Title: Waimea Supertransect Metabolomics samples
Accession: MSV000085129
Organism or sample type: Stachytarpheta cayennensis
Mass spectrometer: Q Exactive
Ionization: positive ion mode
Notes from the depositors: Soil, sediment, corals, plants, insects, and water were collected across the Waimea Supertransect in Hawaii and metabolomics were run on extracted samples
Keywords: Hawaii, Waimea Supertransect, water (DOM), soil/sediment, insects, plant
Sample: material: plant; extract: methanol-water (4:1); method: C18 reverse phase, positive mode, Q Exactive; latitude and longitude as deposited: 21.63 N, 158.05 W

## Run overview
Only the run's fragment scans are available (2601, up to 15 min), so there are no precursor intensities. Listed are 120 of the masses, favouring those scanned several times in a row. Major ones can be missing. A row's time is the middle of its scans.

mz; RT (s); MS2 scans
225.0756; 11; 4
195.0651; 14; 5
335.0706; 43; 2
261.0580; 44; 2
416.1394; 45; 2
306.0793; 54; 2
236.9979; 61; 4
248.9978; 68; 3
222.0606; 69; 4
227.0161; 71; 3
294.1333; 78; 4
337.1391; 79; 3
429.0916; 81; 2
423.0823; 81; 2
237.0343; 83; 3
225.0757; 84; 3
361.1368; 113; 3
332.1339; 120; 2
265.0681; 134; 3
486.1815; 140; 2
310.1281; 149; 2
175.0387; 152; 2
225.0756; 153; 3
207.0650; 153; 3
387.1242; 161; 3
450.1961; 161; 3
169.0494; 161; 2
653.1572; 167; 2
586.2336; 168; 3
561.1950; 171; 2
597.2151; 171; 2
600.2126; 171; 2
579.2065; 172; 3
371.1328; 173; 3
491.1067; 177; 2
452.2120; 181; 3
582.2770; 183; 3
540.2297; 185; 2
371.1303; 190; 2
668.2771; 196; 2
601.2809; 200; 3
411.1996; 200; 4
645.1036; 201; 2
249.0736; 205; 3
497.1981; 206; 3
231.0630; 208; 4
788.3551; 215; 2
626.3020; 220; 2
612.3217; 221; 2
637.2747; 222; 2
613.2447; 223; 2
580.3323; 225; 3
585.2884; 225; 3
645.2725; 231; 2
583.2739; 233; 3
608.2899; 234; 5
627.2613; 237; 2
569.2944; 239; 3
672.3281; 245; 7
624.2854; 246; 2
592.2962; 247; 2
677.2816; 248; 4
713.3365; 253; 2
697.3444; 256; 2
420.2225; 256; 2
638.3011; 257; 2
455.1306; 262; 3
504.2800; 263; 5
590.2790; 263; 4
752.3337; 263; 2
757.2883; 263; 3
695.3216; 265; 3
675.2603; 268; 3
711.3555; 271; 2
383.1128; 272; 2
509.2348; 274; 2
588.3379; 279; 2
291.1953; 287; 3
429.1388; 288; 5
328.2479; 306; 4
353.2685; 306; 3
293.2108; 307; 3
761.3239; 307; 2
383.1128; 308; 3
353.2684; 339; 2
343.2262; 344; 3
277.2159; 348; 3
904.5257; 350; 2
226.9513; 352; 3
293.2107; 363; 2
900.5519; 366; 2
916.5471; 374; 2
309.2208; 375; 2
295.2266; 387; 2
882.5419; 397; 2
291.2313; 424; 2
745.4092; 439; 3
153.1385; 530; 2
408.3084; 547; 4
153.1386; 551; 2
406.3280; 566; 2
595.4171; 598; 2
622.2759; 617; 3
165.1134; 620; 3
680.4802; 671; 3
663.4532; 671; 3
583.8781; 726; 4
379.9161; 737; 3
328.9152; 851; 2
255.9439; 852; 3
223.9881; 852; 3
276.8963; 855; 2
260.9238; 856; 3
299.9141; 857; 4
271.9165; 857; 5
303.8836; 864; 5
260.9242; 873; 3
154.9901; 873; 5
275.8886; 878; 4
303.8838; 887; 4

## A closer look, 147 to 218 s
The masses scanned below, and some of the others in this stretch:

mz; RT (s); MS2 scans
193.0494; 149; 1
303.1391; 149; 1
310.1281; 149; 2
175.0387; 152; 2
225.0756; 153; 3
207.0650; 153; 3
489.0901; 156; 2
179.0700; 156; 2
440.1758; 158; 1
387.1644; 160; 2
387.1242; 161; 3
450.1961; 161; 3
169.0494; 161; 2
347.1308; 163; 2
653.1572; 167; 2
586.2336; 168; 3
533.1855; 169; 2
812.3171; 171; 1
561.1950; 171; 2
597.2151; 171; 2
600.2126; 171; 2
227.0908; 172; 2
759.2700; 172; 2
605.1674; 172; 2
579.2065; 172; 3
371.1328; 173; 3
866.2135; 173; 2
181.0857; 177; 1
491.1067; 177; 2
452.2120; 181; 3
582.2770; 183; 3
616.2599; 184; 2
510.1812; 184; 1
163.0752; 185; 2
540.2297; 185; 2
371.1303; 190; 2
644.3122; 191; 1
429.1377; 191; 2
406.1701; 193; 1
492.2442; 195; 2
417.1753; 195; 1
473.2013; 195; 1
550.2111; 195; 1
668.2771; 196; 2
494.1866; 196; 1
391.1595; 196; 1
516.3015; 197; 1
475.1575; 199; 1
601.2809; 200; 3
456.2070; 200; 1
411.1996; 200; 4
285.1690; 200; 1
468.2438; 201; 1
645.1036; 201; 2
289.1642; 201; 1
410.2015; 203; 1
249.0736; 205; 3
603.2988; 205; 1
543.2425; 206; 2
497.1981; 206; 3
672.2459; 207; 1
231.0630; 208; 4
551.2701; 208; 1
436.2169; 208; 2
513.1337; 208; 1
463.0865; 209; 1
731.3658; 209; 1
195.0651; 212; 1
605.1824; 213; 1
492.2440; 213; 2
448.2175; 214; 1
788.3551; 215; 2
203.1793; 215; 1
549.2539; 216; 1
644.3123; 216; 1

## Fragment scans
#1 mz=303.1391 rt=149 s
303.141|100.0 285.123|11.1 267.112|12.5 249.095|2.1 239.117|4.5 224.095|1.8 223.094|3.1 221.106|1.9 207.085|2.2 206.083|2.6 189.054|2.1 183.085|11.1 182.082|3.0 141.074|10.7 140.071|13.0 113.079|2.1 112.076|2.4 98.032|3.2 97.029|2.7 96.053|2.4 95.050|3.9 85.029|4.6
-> Low-mass fragments fit 140.071 C7H10NO2+, 112.076 C6H10NO+, 97.029 C5H5O2+, 95.050 C6H7O+, 85.029 C4H5O2+.

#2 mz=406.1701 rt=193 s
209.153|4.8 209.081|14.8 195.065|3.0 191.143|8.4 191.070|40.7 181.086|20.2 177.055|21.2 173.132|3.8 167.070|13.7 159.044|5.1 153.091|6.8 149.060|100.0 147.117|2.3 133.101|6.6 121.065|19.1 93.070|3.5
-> [M+NH4]+ of C17H24O10. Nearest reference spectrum Geniposide, COC(=O)C1=COC(OC2OC(CO)C(O)C(O)C2O)C2C(CO)=CCC12; the fit is partial, so an isomer is as likely.
Peak formulas, by exact mass:
- 93.070: C7H9+
- 121.065: C8H9O+
- 149.060: C9H9O2+
- 153.091: C9H13O2+
- 159.044: C10H7O2+
- 167.070: C9H11O3+
- 177.055: C10H9O3+
- 181.086: C10H13O3+
- 191.070: C11H11O3+
- 195.065: C10H11O4+
- 209.081: C11H13O4+

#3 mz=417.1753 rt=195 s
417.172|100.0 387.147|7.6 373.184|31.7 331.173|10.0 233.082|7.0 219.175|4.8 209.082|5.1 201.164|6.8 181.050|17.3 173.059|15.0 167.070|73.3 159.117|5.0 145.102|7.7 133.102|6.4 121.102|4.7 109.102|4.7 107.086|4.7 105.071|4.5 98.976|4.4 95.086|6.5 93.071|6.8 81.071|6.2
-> Low-mass fragments fit 159.117 C12H15+, 121.102 C9H13+, 109.102 C8H13+, 107.086 C8H11+, 95.086 C7H11+.

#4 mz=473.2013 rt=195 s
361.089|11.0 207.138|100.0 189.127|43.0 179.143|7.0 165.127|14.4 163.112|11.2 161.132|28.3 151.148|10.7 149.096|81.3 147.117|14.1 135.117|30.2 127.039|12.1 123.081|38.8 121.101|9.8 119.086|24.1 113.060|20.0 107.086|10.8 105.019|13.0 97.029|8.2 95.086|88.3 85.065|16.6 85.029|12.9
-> Likely formula C22H32O11 ([M+H]+, ion C22H33O11+).
Peak formulas, by exact mass:
- 85.029: C4H5O2+
- 85.065: C5H9O+
- 95.086: C7H11+
- 97.029: C5H5O2+
- 105.019: C3H5O4+
- 107.086: C8H11+
- 113.060: C6H9O2+
- 119.086: C9H11+
- 121.101: C9H13+
- 123.081: C8H11O+
- 127.039: C6H7O3+
- 135.117: C10H15+
- 147.117: C11H15+
- 149.096: C10H13O+
- 151.148: C11H19+
- 161.132: C12H17+
- 163.112: C11H15O+
- 165.127: C11H17O+
- 179.143: C12H19O+
- 189.127: C13H17O+
- 207.138: C13H19O2+

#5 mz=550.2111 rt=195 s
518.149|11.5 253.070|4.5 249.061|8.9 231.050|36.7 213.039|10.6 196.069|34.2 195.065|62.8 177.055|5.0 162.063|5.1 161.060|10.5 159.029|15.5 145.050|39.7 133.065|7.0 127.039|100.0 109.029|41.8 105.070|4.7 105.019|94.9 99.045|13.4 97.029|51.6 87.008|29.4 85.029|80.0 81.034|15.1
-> Likely formula C23H32O14 ([M+NH4]+, ion C23H36NO14+).
Peak formulas, by exact mass:
- 81.034: C5H5O+
- 85.029: C4H5O2+
- 87.008: C3H3O3+
- 97.029: C5H5O2+
- 99.045: C5H7O2+
- 105.019: C3H5O4+
- 105.070: C8H9+
- 109.029: C6H5O2+
- 127.039: C6H7O3+
- 133.065: C9H9O+
- 145.050: C6H9O4+
- 159.029: C6H7O5+
- 161.060: C10H9O2+
- 177.055: C10H9O3+
- 195.065: C10H11O4+
- 213.039: C9H9O6+
- 231.050: C9H11O7+
- 249.061: C9H13O8+

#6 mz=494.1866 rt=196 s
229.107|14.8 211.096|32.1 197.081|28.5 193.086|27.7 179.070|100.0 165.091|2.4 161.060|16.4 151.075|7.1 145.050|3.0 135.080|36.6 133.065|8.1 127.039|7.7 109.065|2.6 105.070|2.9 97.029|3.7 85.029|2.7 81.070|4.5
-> Likely formula C20H28O13 ([M+NH4]+, ion C20H32NO13+).
Peak formulas, by exact mass:
- 81.070: C6H9+
- 127.039: C6H7O3+
- 133.065: C9H9O+
- 135.080: C9H11O+
- 151.075: C9H11O2+
- 161.060: C10H9O2+
- 179.070: C10H11O3+
- 193.086: C11H13O3+
- 197.081: C10H13O4+
- 211.096: C11H15O4+
- 229.107: C11H17O5+

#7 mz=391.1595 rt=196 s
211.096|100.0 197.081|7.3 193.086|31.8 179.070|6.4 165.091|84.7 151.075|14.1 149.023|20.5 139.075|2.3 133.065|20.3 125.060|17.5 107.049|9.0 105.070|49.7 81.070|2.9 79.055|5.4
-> Likely formula C17H26O10 ([M+H]+, ion C17H27O10+).
Candidates for C17H26O10 [M+H]+, with the chance of each:
- Mussaenoside, COC(=O)C1=COC(OC2OC(CO)C(O)C(O)C2O)C2C1CCC2(C)O, p=17%
- COC(=O)C1COC(OC2OC(CO)C(O)C(O)C2O)C2C(CO)=CCC12, p=8%
- COC(=O)C1COC(=O)C2C(C)CC(OC3OC(CO)C(O)C(O)C3O)C12, p=5%
- COC(=O)C1=COC(OCC2OC(O)C(O)C(O)C2O)C2C1CCC2(C)O, p=5%
- none of these, p=65%
Peak formulas, by exact mass:
- 79.055: C6H7+
- 105.070: C8H9+
- 107.049: C7H7O+
- 125.060: C7H9O2+
- 133.065: C9H9O+
- 149.023: C8H5O3+
- 151.075: C9H11O2+
- 165.091: C10H13O2+
- 179.070: C10H11O3+
- 193.086: C11H13O3+
- 197.081: C10H13O4+
- 211.096: C11H15O4+

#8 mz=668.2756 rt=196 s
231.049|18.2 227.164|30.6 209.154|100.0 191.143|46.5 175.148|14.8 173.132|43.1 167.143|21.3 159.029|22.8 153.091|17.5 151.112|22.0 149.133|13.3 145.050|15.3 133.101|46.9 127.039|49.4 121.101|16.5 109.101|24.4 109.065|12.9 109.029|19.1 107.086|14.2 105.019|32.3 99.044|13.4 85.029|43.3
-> Likely formula C28H42O17 ([M+NH4]+, ion C28H46NO17+).
Peak formulas, by exact mass:
- 85.029: C4H5O2+
- 99.044: C5H7O2+
- 105.019: C3H5O4+
- 107.086: C8H11+
- 109.029: C6H5O2+
- 109.065: C7H9O+
- 109.101: C8H13+
- 121.101: C9H13+
- 127.039: C6H7O3+
- 133.101: C10H13+
- 145.050: C6H9O4+
- 149.133: C11H17+
- 151.112: C10H15O+
- 153.091: C9H13O2+
- 159.029: C6H7O5+
- 167.143: C11H19O+
- 173.132: C13H17+
- 175.148: C13H19+
- 191.143: C13H19O+
- 209.154: C13H21O2+
- 227.164: C13H23O3+
- 231.049: C9H11O7+

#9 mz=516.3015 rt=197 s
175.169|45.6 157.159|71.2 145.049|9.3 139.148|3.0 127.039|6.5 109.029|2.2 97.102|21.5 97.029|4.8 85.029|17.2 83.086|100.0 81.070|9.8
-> Likely formula C22H42O12 ([M+NH4]+, ion C22H46NO12+). Class: Fatty Acyls.
Peak formulas, by exact mass:
- 81.070: C6H9+
- 83.086: C6H11+
- 85.029: C4H5O2+
- 97.029: C5H5O2+
- 97.102: C7H13+
- 127.039: C6H7O3+
- 145.049: C6H9O4+
- 157.159: C10H21O+
- 175.169: C10H23O2+

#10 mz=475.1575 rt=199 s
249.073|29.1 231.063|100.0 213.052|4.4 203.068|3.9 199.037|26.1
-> Composition C22H28NaO10+; not identified further.
Peak formulas, by exact mass:
- 199.037: C10H8NaO3+
- 213.052: C11H10NaO3+
- 231.063: C11H12NaO4+
- 249.073: C11H14NaO5+

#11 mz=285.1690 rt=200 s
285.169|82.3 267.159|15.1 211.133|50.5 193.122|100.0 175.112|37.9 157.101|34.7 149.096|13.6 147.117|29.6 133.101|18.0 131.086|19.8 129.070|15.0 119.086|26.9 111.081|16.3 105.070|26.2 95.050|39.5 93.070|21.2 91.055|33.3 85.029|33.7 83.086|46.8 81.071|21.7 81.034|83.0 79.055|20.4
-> Likely formula C15H24O5 ([M+H]+, ion C15H25O5+). Class: Fatty Acyls.
Candidates for C15H24O5 [M+H]+, with the chance of each:
- O=C(CCCCCCCc1ccco1)OCC(O)CO (in silico), p=11%
- CCC=CCC1C(=O)CCC1CC(=O)OCC(O)CO, p=10%
- none of these, p=79%
Peak formulas, by exact mass:
- 79.055: C6H7+
- 81.034: C5H5O+
- 81.071: C6H9+
- 83.086: C6H11+
- 85.029: C4H5O2+
- 91.055: C7H7+
- 93.070: C7H9+
- 95.050: C6H7O+
- 105.070: C8H9+
- 111.081: C7H11O+
- 119.086: C9H11+
- 129.070: C10H9+
- 131.086: C10H11+
- 133.101: C10H13+
- 147.117: C11H15+
- 149.096: C10H13O+
- 157.101: C12H13+
- 175.112: C12H15O+
- 193.122: C12H17O2+
- 211.133: C12H19O3+
- 267.159: C15H23O4+
- 285.169: C15H25O5+ (precursor)

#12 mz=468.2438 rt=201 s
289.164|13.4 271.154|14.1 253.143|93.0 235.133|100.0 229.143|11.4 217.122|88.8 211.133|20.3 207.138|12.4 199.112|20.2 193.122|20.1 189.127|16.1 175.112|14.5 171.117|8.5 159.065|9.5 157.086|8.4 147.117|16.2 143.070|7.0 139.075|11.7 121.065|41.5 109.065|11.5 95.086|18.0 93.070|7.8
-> Likely formula C20H34O11 ([M+NH4]+, ion C20H38NO11+).
Peak formulas, by exact mass:
- 93.070: C7H9+
- 95.086: C7H11+
- 109.065: C7H9O+
- 121.065: C8H9O+
- 139.075: C8H11O2+
- 143.070: C7H11O3+
- 147.117: C11H15+
- 157.086: C8H13O3+
- 159.065: C7H11O4+
- 171.117: C13H15+
- 175.112: C12H15O+
- 189.127: C13H17O+
- 193.122: C12H17O2+
- 199.112: C14H15O+
- 207.138: C13H19O2+
- 211.133: C12H19O3+
- 217.122: C14H17O2+
- 229.143: C12H21O4+
- 235.133: C14H19O3+
- 253.143: C14H21O4+
- 271.154: C14H23O5+
- 289.164: C14H25O6+

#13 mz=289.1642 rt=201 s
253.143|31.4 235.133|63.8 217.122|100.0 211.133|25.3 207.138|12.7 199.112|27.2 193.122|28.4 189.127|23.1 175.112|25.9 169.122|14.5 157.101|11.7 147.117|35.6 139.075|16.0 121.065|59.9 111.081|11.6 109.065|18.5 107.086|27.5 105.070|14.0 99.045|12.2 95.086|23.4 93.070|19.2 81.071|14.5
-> Likely formula C14H24O6 ([M+H]+, ion C14H25O6+).
Candidates for C14H24O6 [M+H]+, with the chance of each:
- 3,10-dihydroxy-4,9-dimethyldodec-6-enedioic acid, CC(CC=CCC(C)C(O)CC(=O)O)C(O)CC(=O)O, p=30%
- none of these, p=70%
Peak formulas, by exact mass:
- 81.071: C6H9+
- 93.070: C7H9+
- 95.086: C7H11+
- 99.045: C5H7O2+
- 105.070: C8H9+
- 107.086: C8H11+
- 109.065: C7H9O+
- 111.081: C7H11O+
- 121.065: C8H9O+
- 139.075: C8H11O2+
- 147.117: C11H15+
- 157.101: C12H13+
- 169.122: C10H17O2+
- 175.112: C12H15O+
- 189.127: C13H17O+
- 193.122: C12H17O2+
- 199.112: C14H15O+
- 207.138: C13H19O2+
- 211.133: C12H19O3+
- 217.122: C14H17O2+
- 235.133: C14H19O3+
- 253.143: C14H21O4+

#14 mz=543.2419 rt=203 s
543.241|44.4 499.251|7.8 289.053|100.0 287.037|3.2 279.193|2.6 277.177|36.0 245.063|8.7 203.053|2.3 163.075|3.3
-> Likely formula C24H40O12 ([M+Na]+, ion C24H40NaO12+).
Peak formulas, by exact mass:
- 245.063: C8H14NaO7+
- 277.177: C15H26NaO3+
- 289.053: C9H14NaO9+
- 499.251: C23H40NaO10+
- 543.241: C24H40NaO12+ (precursor)

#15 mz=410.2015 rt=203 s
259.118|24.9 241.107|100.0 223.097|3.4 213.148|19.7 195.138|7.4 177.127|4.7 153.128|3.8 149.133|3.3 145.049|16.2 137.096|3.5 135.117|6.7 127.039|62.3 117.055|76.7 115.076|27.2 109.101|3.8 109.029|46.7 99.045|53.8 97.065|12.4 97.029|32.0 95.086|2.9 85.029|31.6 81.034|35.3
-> Best ion formula, uncertain: C17H32NO10+.
Peak formulas, by exact mass:
- 81.034: C5H5O+
- 85.029: C4H5O2+
- 97.029: C5H5O2+
- 97.065: C6H9O+
- 99.045: C5H7O2+
- 109.029: C6H5O2+
- 115.076: C6H11O2+
- 117.055: C5H9O3+
- 127.039: C6H7O3+
- 135.117: C10H15+
- 145.049: C6H9O4+
- 177.127: C12H17O+
- 195.138: C12H19O2+
- 213.148: C12H21O3+
- 259.118: C12H19O6+

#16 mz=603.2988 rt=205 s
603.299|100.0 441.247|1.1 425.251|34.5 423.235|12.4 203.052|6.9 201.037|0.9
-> Likely formula C27H48O13 ([M+Na]+, ion C27H48NaO13+).
Candidates for C27H48O13 [M+Na]+, with the chance of each:
- C=CC(C)(CCC=C(C)CCC(OC1OC(CO)C(O)C(O)C1O)C(C)(C)O)OC1OC(CO)C(O)C(O)C1O (in silico), p=13%
- C=CC(C)(CCC=C(C)CCC(O)C(C)(C)OC1OC(CO)C(O)C(O)C1O)OC1OC(CO)C(O)C(O)C1O (in silico), p=5%
- none of these, p=82%
Peak formulas, by exact mass:
- 203.052: C6H12NaO6+
- 423.235: C21H36NaO7+
- 425.251: C21H38NaO7+
- 603.299: C27H48NaO13+ (precursor)

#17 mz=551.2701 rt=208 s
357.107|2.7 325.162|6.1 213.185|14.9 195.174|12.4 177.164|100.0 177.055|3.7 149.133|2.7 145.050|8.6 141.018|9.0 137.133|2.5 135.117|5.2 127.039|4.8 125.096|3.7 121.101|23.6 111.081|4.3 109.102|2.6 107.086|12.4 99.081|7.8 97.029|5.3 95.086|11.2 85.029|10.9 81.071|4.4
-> Composition C25H43O13+; not identified further.
Peak formulas, by exact mass:
- 81.071: C6H9+
- 85.029: C4H5O2+
- 95.086: C7H11+
- 97.029: C5H5O2+
- 99.081: C6H11O+
- 107.086: C8H11+
- 111.081: C7H11O+
- 121.101: C9H13+
- 127.039: C6H7O3+
- 135.117: C10H15+
- 141.018: C6H5O4+
- 145.050: C6H9O4+
- 177.164: C13H21+
- 195.174: C13H23O+
- 213.185: C13H25O2+

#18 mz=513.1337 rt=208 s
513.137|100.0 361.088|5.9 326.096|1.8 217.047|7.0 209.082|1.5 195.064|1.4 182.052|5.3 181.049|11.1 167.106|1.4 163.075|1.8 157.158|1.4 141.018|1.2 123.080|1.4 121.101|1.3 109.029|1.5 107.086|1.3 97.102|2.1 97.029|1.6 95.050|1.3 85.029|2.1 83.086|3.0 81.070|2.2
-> Low-mass fragments fit 123.080 C8H11O+, 121.101 C9H13+, 109.029 C6H5O2+, 107.086 C8H11+, 95.050 C6H7O+, 85.029 C4H5O2+, 83.086 C6H11+, 81.070 C6H9+.

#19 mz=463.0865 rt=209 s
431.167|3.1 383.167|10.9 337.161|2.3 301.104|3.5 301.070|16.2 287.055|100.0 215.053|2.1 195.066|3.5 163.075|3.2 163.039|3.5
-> Likely formula C21H18O12 ([M+H]+, ion C21H19O12+).
Candidates, with the chance of each:
- Scutellarein-7-glucuronide, O=C(O)C1OC(Oc2cc3oc(-c4ccc(O)cc4)cc(=O)c3c(O)c2O)C(O)C(O)C1O as [M+H]+, p=28%
- Luteolin 7-glucuronide, O=C(O)C1OC(Oc2cc(O)c3c(=O)cc(-c4ccc(O)c(O)c4)oc3c2)C(O)C(O)C1O as [M+H]+, p=13%
- O=C(O)C1OC(Oc2cc3c(O)cc(O)cc3[o+]c2-c2ccc(O)c(O)c2)C(O)C(O)C1O as [M]+, p=5%
- Isoscutellarein 8-o-glucuronide, O=C(O)C1OC(Oc2c(O)cc(O)c3c(=O)cc(-c4ccc(O)cc4)oc23)C(O)C(O)C1O as [M+H]+, p=4%
- O=C(O)C1OC(Oc2cc(O)c3cc(O)c(-c4ccc(O)c(O)c4)[o+]c3c2)C(O)C(O)C1O as [M]+, p=3%
- none of these, p=47%
Peak formulas, by exact mass:
- 287.055: C15H11O6+
- 301.070: C16H13O6+

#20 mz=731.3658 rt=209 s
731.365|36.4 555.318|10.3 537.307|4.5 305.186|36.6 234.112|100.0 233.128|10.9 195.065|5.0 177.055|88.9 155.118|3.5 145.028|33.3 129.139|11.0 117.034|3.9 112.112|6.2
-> Low-mass fragments fit 129.139 C7H17N2+, 112.112 C7H14N+.

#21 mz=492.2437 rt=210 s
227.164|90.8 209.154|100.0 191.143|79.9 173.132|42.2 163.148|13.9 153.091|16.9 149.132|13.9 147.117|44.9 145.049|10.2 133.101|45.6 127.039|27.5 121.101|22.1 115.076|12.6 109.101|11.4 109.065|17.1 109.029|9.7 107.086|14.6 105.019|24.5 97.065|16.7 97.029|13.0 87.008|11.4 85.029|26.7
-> Likely formula C22H34O11 ([M+NH4]+, ion C22H38NO11+).
Peak formulas, by exact mass:
- 85.029: C4H5O2+
- 87.008: C3H3O3+
- 97.029: C5H5O2+
- 97.065: C6H9O+
- 105.019: C3H5O4+
- 107.086: C8H11+
- 109.029: C6H5O2+
- 109.065: C7H9O+
- 109.101: C8H13+
- 115.076: C6H11O2+
- 121.101: C9H13+
- 127.039: C6H7O3+
- 133.101: C10H13+
- 145.049: C6H9O4+
- 147.117: C11H15+
- 149.132: C11H17+
- 153.091: C9H13O2+
- 163.148: C12H19+
- 173.132: C13H17+
- 191.143: C13H19O+
- 209.154: C13H21O2+
- 227.164: C13H23O3+

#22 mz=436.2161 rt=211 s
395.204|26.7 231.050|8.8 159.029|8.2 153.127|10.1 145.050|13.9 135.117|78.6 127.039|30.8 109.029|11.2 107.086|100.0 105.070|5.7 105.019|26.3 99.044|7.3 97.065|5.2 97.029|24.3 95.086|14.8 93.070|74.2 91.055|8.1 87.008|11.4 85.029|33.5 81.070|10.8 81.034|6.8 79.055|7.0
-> Likely formula C19H30O10 ([M+NH4]+, ion C19H34NO10+).
Candidates for C19H30O10 [M+NH4]+, with the chance of each:
- CC(C)C1=CC(OC2OC(COC(=O)CC(=O)O)C(O)C(O)C2O)C(C)(O)CC1, p=11%
- CC(C)C1=C(OC2OC(COC(=O)CC(=O)O)C(O)C(O)C2O)CC(C)(O)CC1, p=4%
- none of these, p=85%
Peak formulas, by exact mass:
- 79.055: C6H7+
- 81.034: C5H5O+
- 81.070: C6H9+
- 85.029: C4H5O2+
- 87.008: C3H3O3+
- 91.055: C7H7+
- 93.070: C7H9+
- 95.086: C7H11+
- 97.029: C5H5O2+
- 97.065: C6H9O+
- 99.044: C5H7O2+
- 105.019: C3H5O4+
- 105.070: C8H9+
- 107.086: C8H11+
- 109.029: C6H5O2+
- 127.039: C6H7O3+
- 135.117: C10H15+
- 145.050: C6H9O4+
- 153.127: C10H17O+
- 159.029: C6H7O5+
- 231.050: C9H11O7+

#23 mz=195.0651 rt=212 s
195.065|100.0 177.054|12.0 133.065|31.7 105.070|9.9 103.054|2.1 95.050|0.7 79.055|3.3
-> Composition C10H11O4+; not identified further.
Peak formulas, by exact mass:
- 79.055: C6H7+
- 103.054: C8H7+
- 105.070: C8H9+
- 133.065: C9H9O+
- 177.054: C10H9O3+
- 195.065: C10H11O4+ (precursor)

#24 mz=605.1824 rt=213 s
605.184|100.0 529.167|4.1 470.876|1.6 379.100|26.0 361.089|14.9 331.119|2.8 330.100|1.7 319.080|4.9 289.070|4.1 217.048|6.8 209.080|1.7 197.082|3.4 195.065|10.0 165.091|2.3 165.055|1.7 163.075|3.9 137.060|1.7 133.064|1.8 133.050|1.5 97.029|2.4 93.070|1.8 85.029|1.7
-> Likely formula C27H34O14 ([M+Na]+, ion C27H34NaO14+).
Peak formulas, by exact mass:
- 85.029: C4H5O2+
- 93.070: C7H9+
- 97.029: C5H5O2+
- 133.050: C5H9O4+
- 133.064: C9H9O+
- 137.060: C8H9O2+
- 163.075: C10H11O2+
- 165.055: C9H9O3+
- 165.091: C10H13O2+
- 195.065: C10H11O4+
- 197.082: C10H13O4+
- 209.080: C11H13O4+
- 217.048: C10H10NaO4+
- 289.070: C15H13O6+
- 319.080: C14H16NaO7+
- 331.119: C18H19O6+
- 361.089: C16H18NaO8+
- 379.100: C16H20NaO9+
- 529.167: C25H30NaO11+
- 605.184: C27H34NaO14+ (precursor)

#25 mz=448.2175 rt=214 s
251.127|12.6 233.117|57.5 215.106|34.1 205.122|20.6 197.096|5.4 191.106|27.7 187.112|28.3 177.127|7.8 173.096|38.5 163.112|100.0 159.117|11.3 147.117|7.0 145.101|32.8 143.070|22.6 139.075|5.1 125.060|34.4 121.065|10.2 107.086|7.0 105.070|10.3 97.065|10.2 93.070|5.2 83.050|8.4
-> Likely formula C20H30O10 ([M+NH4]+, ion C20H34NO10+).
Candidates for C20H30O10 [M+NH4]+, with the chance of each:
- CC(C=CC(=O)O)=CC=CCC(OC1OC(CO)C(O)C(O)C1O)C(C)CC(=O)O, p=41%
- none of these, p=59%
Peak formulas, by exact mass:
- 83.050: C5H7O+
- 93.070: C7H9+
- 97.065: C6H9O+
- 105.070: C8H9+
- 107.086: C8H11+
- 121.065: C8H9O+
- 125.060: C7H9O2+
- 139.075: C8H11O2+
- 143.070: C7H11O3+
- 145.101: C11H13+
- 147.117: C11H15+
- 159.117: C12H15+
- 163.112: C11H15O+
- 173.096: C12H13O+
- 177.127: C12H17O+
- 187.112: C13H15O+
- 191.106: C12H15O2+
- 197.096: C14H13O+
- 205.122: C13H17O2+
- 215.106: C14H15O2+
- 233.117: C14H17O3+
- 251.127: C14H19O4+

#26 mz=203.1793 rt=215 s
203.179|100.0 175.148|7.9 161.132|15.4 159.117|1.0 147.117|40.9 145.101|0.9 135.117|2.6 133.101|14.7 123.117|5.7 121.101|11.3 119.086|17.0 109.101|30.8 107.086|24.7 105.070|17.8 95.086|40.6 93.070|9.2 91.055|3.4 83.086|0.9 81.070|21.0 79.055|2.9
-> Composition C15H23+; not identified further.
Peak formulas, by exact mass:
- 79.055: C6H7+
- 81.070: C6H9+
- 91.055: C7H7+
- 93.070: C7H9+
- 95.086: C7H11+
- 105.070: C8H9+
- 107.086: C8H11+
- 109.101: C8H13+
- 119.086: C9H11+
- 121.101: C9H13+
- 123.117: C9H15+
- 133.101: C10H13+
- 135.117: C10H15+
- 147.117: C11H15+
- 161.132: C12H17+
- 175.148: C13H19+
- 203.179: C15H23+ (precursor)

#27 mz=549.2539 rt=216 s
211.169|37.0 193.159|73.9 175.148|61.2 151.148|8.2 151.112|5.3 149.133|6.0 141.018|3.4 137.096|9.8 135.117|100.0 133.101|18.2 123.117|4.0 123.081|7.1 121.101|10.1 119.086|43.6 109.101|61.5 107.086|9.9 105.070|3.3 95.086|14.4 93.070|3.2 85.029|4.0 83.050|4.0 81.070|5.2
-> Composition C25H41O13+; not identified further. Class: Fatty Acyls.
Peak formulas, by exact mass:
- 81.070: C6H9+
- 95.086: C7H11+
- 107.086: C8H11+
- 109.101: C8H13+
- 119.086: C9H11+
- 121.101: C9H13+
- 123.081: C8H11O+
- 123.117: C9H15+
- 133.101: C10H13+
- 135.117: C10H15+
- 137.096: C9H13O+
- 149.133: C11H17+
- 151.112: C10H15O+
- 151.148: C11H19+
- 175.148: C13H19+
- 193.159: C13H21O+
- 211.169: C13H23O2+

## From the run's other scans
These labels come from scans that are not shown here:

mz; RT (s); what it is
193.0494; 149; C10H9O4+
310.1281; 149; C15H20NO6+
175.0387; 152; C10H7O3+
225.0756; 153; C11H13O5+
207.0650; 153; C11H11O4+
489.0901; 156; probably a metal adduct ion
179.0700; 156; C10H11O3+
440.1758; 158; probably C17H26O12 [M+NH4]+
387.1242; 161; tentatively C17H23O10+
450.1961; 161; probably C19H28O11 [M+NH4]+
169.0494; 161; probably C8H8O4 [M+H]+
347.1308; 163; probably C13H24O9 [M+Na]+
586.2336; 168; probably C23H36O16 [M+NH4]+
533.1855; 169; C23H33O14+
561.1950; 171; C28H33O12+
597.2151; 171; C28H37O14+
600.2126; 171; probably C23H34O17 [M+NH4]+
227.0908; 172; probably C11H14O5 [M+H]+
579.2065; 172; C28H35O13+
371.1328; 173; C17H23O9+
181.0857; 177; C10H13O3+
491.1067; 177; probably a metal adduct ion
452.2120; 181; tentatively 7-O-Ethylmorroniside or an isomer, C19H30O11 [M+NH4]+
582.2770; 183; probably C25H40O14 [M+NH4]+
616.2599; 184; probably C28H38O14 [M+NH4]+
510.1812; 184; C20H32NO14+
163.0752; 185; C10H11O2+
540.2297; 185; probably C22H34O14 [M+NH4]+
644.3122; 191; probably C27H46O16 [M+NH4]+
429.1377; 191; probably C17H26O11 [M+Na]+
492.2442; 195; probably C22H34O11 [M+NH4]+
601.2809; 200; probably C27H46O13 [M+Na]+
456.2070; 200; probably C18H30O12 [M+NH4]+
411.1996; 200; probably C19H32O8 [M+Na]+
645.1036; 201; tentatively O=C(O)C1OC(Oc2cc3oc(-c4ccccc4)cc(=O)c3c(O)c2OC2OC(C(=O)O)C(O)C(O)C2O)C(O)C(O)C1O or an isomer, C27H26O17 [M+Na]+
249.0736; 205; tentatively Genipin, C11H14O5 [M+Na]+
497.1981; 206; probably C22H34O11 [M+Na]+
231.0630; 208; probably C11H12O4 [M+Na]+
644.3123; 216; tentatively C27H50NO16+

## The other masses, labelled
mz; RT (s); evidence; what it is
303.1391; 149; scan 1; unlabelled
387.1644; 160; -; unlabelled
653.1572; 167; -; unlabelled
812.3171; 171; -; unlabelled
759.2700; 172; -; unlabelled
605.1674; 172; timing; probably [M+Na]+ of the molecule that gives 600.2126 (C23H34O17)
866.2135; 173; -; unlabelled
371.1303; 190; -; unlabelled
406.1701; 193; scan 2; tentatively Geniposide or an isomer, C17H24O10 [M+NH4]+
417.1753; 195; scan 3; unlabelled
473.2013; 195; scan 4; probably C22H32O11 [M+H]+
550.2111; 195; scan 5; probably C23H32O14 [M+NH4]+
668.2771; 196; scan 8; probably C28H42O17 [M+NH4]+
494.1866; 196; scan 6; probably C20H28O13 [M+NH4]+
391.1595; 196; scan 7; probably C17H26O10 [M+H]+
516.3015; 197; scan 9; probably C22H42O12 [M+NH4]+
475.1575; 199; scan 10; C22H28NaO10+
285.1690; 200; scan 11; probably C15H24O5 [M+H]+
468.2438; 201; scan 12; probably C20H34O11 [M+NH4]+
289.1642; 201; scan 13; probably C14H24O6 [M+H]+
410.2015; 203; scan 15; tentatively C17H32NO10+
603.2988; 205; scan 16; probably C27H48O13 [M+Na]+
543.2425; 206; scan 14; probably C24H40O12 [M+Na]+
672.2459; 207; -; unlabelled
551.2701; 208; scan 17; C25H43O13+
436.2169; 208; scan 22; probably C19H30O10 [M+NH4]+
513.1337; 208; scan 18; unlabelled
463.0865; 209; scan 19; probably C21H18O12 [M+H]+
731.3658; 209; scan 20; unlabelled
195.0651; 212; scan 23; C10H11O4+
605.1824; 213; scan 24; probably C27H34O14 [M+Na]+
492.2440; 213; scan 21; probably C22H34O11 [M+NH4]+
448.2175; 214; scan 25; probably C20H30O10 [M+NH4]+
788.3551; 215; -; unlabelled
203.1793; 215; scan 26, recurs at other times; C15H23+ (perhaps background, or a peak's tail)
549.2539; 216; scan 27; C25H41O13+

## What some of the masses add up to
- At 171 s, 2 masses probably come from one molecule, C23H34O17: 600.2126 [M+NH4]+ and 605.1674 [M+Na]+.